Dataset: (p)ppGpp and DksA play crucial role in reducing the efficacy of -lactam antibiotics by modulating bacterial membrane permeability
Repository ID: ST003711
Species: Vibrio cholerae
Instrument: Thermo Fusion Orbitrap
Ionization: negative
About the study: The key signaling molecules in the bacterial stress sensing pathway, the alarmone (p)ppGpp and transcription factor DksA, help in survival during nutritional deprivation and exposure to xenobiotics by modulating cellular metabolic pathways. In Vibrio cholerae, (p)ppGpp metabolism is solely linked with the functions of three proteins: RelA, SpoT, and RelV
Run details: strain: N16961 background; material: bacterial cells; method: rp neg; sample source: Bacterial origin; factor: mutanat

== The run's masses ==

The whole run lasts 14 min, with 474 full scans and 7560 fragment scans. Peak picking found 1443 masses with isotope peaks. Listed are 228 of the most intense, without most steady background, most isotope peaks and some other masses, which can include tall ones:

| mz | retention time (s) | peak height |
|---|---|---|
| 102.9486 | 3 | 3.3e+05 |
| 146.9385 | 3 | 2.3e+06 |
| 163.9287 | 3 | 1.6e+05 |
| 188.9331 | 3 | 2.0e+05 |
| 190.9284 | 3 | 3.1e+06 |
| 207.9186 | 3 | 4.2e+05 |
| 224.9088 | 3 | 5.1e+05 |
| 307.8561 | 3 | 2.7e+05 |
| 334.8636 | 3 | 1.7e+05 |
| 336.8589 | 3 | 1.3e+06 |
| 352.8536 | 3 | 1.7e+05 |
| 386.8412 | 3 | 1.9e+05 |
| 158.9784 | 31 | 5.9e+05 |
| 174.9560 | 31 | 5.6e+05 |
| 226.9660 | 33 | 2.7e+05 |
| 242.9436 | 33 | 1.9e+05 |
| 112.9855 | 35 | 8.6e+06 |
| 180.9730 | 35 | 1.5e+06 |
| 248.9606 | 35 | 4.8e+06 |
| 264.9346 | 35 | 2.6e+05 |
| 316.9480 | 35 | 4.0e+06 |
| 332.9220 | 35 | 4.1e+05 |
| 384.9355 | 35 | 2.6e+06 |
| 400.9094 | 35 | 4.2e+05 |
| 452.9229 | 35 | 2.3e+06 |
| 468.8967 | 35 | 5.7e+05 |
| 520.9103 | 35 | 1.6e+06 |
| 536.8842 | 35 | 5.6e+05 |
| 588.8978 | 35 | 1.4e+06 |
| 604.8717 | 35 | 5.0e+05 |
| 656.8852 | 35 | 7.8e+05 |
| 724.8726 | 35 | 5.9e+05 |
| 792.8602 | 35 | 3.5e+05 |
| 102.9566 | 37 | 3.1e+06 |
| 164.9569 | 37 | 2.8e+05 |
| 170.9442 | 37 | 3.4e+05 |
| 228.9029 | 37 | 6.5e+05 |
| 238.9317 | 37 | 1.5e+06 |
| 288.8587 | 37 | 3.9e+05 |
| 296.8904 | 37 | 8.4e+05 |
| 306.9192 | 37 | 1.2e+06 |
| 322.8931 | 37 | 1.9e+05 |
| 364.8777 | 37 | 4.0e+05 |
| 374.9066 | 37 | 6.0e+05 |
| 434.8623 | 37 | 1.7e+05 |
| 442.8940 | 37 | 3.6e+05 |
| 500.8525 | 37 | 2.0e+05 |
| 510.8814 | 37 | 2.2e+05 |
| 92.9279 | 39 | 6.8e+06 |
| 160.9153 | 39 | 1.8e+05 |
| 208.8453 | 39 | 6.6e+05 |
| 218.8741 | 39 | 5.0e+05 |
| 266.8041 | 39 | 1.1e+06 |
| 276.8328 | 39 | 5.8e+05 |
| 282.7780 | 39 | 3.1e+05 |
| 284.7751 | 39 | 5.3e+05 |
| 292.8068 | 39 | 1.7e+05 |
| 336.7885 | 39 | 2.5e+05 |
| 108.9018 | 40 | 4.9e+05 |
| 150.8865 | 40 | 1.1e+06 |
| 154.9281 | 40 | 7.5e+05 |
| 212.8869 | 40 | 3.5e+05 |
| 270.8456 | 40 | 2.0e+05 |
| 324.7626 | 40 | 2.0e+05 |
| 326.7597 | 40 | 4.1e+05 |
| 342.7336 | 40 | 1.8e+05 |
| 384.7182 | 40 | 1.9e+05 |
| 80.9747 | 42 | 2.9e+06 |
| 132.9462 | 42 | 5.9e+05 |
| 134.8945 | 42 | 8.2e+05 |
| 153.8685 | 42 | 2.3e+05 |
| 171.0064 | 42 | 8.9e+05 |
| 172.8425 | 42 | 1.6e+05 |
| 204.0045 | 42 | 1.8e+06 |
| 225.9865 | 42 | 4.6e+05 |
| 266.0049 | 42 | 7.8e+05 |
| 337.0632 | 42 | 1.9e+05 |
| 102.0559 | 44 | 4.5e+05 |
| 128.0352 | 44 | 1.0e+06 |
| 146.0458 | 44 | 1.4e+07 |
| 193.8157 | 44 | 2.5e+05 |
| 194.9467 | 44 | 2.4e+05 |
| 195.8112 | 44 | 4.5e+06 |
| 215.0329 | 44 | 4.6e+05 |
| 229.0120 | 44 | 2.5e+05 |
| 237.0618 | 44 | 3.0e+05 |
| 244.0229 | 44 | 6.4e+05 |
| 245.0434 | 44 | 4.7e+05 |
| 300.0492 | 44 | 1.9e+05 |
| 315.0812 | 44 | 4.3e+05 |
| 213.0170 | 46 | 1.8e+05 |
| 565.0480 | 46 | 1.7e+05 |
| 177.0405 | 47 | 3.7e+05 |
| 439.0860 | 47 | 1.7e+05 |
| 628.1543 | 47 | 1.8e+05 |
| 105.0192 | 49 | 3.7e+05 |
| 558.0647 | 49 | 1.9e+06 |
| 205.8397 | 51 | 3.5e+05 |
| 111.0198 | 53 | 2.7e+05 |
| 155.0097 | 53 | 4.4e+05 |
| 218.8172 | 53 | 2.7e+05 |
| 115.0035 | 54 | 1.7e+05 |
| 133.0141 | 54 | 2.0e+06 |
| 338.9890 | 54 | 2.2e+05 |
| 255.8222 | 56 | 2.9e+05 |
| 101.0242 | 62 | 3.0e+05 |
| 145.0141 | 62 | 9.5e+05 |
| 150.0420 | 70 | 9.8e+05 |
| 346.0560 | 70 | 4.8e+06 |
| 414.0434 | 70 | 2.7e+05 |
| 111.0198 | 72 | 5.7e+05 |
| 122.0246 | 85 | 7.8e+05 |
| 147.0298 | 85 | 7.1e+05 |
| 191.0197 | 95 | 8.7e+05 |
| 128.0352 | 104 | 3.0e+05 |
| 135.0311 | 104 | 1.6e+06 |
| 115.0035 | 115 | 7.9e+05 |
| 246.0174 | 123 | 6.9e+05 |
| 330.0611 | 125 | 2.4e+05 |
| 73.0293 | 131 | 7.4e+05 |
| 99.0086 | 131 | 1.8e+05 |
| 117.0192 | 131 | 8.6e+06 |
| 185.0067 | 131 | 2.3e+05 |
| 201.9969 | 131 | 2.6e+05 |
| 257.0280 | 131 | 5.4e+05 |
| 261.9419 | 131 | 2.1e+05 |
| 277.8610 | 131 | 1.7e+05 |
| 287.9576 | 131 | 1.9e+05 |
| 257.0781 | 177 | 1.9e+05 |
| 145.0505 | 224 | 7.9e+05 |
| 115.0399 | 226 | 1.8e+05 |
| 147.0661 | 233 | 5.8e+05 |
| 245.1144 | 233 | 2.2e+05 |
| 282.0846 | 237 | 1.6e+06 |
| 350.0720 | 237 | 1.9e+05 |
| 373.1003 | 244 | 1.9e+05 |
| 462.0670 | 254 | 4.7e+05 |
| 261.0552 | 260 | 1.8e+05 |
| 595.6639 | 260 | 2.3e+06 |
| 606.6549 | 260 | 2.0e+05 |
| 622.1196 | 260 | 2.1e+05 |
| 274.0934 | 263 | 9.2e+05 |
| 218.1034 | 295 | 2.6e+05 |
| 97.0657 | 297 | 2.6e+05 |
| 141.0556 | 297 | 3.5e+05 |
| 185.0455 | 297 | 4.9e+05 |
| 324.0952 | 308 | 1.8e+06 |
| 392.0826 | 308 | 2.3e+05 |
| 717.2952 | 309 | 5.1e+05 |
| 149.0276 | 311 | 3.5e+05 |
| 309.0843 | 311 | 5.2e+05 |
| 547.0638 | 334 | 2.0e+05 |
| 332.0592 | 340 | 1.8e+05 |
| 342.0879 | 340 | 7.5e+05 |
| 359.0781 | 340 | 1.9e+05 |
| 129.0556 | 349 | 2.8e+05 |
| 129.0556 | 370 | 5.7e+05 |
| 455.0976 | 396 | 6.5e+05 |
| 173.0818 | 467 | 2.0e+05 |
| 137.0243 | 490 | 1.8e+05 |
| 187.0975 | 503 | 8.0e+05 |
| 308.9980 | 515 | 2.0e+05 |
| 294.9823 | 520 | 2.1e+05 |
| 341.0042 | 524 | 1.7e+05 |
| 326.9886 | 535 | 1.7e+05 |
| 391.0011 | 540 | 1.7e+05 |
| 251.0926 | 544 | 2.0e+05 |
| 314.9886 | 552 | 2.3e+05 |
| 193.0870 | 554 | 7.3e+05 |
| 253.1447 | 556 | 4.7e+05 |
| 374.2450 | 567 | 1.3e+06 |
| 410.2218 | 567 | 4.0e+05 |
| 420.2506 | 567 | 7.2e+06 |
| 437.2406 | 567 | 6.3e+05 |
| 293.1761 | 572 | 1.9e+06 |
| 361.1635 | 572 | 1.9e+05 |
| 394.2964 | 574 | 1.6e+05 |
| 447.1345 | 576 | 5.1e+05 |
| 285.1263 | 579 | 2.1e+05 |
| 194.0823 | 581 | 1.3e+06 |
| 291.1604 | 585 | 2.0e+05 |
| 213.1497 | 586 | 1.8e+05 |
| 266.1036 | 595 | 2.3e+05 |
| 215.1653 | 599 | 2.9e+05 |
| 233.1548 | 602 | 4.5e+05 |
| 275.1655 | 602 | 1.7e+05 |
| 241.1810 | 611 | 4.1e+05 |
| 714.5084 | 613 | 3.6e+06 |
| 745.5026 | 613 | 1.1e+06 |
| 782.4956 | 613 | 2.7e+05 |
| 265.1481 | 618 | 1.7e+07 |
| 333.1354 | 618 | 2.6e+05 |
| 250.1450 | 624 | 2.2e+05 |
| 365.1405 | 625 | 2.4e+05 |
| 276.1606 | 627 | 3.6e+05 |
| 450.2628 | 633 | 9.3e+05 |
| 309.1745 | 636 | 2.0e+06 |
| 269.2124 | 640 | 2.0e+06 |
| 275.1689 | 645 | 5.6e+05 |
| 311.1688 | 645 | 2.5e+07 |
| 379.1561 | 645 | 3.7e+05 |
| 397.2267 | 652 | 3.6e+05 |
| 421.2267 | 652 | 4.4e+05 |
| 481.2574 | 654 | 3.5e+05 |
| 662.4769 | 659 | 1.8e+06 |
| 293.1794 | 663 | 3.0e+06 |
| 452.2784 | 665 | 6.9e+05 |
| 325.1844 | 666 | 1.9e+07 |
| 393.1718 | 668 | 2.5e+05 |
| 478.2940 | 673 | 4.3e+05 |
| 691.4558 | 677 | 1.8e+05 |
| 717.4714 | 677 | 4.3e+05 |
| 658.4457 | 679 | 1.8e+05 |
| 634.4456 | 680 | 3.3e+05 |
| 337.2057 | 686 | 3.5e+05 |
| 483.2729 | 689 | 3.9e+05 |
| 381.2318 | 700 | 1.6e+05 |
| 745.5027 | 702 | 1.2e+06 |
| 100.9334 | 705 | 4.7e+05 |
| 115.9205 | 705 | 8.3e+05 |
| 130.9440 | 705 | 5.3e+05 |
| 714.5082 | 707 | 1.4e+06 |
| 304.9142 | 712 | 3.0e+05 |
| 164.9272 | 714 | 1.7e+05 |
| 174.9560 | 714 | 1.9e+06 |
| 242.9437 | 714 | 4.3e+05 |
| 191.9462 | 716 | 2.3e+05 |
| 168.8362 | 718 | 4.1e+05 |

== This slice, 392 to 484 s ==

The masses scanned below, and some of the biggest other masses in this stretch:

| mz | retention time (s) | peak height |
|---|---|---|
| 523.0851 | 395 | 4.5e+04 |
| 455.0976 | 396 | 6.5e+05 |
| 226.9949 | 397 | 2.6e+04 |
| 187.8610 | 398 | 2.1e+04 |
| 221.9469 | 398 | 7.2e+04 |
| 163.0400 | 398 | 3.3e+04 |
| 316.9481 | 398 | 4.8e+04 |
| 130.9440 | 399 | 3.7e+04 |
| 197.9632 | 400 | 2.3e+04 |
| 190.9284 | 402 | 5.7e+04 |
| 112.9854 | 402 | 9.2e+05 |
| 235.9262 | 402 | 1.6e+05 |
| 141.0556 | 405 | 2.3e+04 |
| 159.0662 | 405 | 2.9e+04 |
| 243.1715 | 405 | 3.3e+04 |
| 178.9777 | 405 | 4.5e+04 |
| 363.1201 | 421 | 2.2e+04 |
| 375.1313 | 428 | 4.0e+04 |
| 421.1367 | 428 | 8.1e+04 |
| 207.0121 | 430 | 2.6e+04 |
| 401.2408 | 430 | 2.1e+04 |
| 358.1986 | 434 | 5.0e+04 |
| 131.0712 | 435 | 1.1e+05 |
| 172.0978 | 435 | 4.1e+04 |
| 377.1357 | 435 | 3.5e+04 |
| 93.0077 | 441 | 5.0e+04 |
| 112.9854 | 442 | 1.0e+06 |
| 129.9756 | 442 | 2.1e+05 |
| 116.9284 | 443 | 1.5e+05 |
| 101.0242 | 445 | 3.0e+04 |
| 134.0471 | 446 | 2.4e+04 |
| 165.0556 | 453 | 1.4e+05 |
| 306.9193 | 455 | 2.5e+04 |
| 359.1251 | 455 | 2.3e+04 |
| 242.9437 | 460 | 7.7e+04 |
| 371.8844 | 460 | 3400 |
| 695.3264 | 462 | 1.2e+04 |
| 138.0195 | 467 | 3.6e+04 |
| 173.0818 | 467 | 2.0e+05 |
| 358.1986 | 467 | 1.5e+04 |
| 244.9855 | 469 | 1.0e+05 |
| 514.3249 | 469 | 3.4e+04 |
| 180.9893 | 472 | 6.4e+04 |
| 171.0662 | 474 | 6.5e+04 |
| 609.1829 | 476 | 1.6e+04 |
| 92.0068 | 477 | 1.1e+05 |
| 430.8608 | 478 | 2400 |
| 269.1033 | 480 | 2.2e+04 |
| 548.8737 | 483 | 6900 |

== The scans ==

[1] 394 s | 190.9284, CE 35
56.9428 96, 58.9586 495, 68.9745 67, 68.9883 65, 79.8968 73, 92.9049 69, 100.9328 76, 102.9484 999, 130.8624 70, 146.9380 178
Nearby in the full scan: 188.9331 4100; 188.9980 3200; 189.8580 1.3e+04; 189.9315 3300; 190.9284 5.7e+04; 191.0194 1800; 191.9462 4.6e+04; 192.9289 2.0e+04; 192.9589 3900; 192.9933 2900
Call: Reads as inorganic or metal-containing ion.

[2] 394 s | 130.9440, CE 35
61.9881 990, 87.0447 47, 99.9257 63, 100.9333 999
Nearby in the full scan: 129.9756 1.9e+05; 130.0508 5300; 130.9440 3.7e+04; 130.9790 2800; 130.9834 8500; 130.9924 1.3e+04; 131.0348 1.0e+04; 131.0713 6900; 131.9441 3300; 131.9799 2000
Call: Reads as inorganic or metal-containing ion. The spectrum may be mixed.

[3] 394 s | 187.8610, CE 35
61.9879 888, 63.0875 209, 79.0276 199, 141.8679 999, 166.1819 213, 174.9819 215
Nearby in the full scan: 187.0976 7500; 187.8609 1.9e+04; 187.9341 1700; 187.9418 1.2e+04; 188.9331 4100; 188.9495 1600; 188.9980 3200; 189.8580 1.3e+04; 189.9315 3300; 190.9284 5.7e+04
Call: Reads as inorganic or metal-containing ion. This scan alone may not settle the call.

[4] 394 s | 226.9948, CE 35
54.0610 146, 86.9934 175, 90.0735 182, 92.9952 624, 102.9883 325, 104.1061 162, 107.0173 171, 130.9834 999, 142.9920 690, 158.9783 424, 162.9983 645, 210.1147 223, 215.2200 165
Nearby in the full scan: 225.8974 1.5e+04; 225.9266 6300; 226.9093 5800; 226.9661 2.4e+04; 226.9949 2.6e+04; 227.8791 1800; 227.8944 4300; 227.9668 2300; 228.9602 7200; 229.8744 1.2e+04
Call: Tentative composition C5H2F7O2-. This spectrum alone may not be enough to confirm it. Much of the strong signal is not assigned to this ion. The spectrum may be mixed.

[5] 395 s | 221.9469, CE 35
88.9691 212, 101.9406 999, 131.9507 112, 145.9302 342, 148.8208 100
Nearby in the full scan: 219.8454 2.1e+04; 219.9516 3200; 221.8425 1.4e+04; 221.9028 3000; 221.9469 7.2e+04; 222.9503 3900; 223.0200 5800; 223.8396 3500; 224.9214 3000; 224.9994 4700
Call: Reads as inorganic or metal-containing ion.

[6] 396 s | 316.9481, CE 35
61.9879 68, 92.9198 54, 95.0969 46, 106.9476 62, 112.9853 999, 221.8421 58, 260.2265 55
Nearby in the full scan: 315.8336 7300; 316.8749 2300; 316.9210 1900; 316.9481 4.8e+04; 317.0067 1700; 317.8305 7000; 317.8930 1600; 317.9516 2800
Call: Reads as inorganic or metal-containing ion.

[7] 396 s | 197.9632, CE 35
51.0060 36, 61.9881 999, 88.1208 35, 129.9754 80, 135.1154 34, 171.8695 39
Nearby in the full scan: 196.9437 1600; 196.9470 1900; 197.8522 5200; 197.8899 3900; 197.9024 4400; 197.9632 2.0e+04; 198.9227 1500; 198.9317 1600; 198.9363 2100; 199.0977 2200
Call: Ranked ion formulas (unconfirmed): C4H5ClNO4S-, score 0.26.

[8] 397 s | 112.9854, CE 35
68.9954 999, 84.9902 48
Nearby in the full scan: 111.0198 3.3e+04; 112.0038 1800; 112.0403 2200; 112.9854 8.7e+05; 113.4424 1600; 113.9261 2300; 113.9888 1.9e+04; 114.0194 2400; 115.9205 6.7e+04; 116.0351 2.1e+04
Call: Tentatively Trifluoroacetic acid, O=C(O)C(F)(F)F (C2HF3O2, [M-H]-).
Candidates for C2HF3O2 [M-H]-, with the chance of each:
Trifluoroacetic acid, O=C(O)C(F)(F)F (65%)
none of these (35%)
Peak assignments:
m/z 84.9902 CF3O- loss of CO
m/z 68.9954 CF3- loss of CO2

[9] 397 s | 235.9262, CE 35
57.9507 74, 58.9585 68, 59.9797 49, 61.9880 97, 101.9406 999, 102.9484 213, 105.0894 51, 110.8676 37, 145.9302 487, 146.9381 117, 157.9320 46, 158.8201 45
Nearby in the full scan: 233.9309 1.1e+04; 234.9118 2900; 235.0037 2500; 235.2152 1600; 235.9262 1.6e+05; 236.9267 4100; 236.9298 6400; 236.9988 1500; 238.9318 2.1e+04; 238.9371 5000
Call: Reads as inorganic or metal-containing ion.

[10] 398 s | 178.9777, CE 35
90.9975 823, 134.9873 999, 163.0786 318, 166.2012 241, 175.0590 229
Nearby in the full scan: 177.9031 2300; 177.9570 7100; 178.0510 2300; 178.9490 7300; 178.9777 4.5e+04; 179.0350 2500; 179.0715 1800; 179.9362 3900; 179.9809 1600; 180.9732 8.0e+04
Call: Reads as inorganic or metal-containing ion. This scan alone may not settle the call.

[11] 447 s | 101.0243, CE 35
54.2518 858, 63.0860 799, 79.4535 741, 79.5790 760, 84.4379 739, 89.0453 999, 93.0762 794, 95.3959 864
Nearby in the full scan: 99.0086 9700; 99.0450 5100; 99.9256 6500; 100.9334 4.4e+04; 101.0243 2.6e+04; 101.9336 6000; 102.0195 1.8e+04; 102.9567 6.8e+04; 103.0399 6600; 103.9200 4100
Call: The ion is C4H5O3-. This scan alone may not settle the call. Much of the strong signal is not assigned to this ion. The spectrum may be mixed.

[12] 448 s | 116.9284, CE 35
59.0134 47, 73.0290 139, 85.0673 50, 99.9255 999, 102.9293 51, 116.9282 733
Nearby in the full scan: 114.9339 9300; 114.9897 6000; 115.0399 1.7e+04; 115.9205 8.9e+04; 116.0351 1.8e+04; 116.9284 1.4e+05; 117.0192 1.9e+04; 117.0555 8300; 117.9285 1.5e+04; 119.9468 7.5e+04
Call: Reads as inorganic or metal-containing ion.

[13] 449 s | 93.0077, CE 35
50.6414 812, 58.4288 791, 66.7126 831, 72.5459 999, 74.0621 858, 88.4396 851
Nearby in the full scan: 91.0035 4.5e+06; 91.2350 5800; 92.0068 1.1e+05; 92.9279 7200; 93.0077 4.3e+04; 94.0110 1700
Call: Reads as inorganic or metal-containing ion. This scan alone may not settle the call.

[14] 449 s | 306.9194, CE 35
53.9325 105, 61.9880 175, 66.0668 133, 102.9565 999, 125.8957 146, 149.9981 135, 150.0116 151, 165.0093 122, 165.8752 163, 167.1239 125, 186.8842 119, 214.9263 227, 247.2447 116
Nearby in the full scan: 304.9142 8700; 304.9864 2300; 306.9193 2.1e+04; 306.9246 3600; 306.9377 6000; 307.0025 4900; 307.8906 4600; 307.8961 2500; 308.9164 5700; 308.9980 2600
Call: Reads as inorganic or metal-containing ion.

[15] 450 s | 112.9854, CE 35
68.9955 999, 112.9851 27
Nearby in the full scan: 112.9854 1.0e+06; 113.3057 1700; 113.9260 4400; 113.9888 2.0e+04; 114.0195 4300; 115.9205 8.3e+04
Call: [M-H]- of C2HF3O2, probably Trifluoroacetic acid, O=C(O)C(F)(F)F. Likely class: Carboxylic acids and derivatives.
Candidates for C2HF3O2 [M-H]-, with the chance of each:
Trifluoroacetic acid, O=C(O)C(F)(F)F (81%)
none of these (19%)
Peak assignments:
m/z 112.9851 precursor
m/z 68.9955 CF3- loss of CO2

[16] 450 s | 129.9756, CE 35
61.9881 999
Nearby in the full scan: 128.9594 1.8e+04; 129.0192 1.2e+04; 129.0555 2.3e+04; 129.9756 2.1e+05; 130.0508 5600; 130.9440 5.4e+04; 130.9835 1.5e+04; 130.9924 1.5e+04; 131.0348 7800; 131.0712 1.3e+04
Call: Reads as inorganic or metal-containing ion. This scan alone may not settle the call.

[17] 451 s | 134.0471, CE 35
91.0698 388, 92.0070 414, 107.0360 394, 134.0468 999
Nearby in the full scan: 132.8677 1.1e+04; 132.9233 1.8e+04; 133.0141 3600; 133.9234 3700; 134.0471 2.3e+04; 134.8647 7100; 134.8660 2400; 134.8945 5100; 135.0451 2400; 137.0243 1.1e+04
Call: The ion is C5H4N5-. This scan alone may not settle the call.

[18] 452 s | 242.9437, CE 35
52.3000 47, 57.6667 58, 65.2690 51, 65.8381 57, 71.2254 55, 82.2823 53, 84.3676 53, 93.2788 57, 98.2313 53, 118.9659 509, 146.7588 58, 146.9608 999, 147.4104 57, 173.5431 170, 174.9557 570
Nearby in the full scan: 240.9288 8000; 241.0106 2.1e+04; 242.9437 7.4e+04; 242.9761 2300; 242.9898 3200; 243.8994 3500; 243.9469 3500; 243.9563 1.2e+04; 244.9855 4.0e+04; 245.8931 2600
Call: Reads as inorganic or metal-containing ion. This scan alone may not settle the call.

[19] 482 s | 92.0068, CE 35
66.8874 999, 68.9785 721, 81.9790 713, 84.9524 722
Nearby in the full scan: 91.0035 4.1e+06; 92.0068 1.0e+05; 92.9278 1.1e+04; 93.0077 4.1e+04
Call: Reads as inorganic or metal-containing ion.

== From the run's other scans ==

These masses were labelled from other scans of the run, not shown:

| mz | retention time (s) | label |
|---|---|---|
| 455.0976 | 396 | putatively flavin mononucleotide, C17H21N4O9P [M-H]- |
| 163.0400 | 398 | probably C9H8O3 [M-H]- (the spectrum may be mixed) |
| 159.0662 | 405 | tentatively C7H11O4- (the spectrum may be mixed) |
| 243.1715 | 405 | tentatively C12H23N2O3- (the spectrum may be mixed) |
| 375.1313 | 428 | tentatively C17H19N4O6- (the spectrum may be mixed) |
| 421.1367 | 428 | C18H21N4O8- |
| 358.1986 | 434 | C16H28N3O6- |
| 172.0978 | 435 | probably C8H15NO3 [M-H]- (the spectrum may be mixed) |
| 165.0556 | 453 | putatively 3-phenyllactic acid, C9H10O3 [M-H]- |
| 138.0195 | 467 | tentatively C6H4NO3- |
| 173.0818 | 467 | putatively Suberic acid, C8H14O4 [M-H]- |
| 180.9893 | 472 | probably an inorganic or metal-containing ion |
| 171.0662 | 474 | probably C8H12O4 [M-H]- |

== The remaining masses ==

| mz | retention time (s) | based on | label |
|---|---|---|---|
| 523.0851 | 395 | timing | probably [M-H+HCOONa]- of the molecule that gives 455.0976 (putatively flavin mononucleotide) |
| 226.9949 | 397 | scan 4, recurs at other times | tentatively C5H2F7O2- (the spectrum may be mixed) (perhaps background, or a peak's tail) |
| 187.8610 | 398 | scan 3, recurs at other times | probably an inorganic or metal-containing ion (perhaps background, or a peak's tail) |
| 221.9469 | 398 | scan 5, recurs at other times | probably an inorganic or metal-containing ion (perhaps background, or a peak's tail) |
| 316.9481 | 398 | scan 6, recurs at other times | probably an inorganic or metal-containing ion (perhaps background, or a peak's tail) |
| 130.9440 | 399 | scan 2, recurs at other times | probably an inorganic or metal-containing ion (perhaps background, or a peak's tail) |
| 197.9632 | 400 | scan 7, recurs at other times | unknown (perhaps background, or a peak's tail) |
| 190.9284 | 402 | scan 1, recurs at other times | probably an inorganic or metal-containing ion (perhaps background, or a peak's tail) |
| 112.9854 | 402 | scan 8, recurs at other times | tentatively Trifluoroacetic acid, C2HF3O2 [M-H]-, usually a lab contaminant (perhaps background, or a peak's tail) |
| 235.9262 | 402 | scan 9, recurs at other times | probably an inorganic or metal-containing ion (perhaps background, or a peak's tail) |
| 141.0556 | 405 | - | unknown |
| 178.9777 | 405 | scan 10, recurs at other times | probably an inorganic or metal-containing ion (perhaps background, or a peak's tail) |
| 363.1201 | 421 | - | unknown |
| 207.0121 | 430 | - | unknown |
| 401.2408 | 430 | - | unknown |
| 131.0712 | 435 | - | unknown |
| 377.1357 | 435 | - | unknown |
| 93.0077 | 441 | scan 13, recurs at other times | probably an inorganic or metal-containing ion (perhaps background, or a peak's tail) |
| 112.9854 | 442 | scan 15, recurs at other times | likely Trifluoroacetic acid, C2HF3O2 [M-H]-, usually a lab contaminant (perhaps background, or a peak's tail) |
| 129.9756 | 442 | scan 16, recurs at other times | probably an inorganic or metal-containing ion (perhaps background, or a peak's tail) |
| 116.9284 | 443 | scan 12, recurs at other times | probably an inorganic or metal-containing ion (perhaps background, or a peak's tail) |
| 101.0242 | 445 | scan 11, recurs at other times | probably C4H5O3- (the spectrum may be mixed) (perhaps background, or a peak's tail) |
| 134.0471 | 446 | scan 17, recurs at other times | probably C5H4N5- (perhaps background, or a peak's tail) |
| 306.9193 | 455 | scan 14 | probably an inorganic or metal-containing ion |
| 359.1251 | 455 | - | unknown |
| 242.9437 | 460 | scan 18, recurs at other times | probably an inorganic or metal-containing ion (perhaps background, or a peak's tail) |
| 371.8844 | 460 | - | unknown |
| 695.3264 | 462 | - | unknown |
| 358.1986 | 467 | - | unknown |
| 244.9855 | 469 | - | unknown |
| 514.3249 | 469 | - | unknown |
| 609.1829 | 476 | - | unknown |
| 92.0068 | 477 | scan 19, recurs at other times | probably an inorganic or metal-containing ion (perhaps background, or a peak's tail) |
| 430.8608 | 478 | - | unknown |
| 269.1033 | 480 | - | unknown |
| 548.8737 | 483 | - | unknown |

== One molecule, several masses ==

- At 396 s, 2 masses probably come from one molecule, putatively flavin mononucleotide (C17H21N4O9P): 455.0976 [M-H]- and 523.0851 [M-H+HCOONa]-.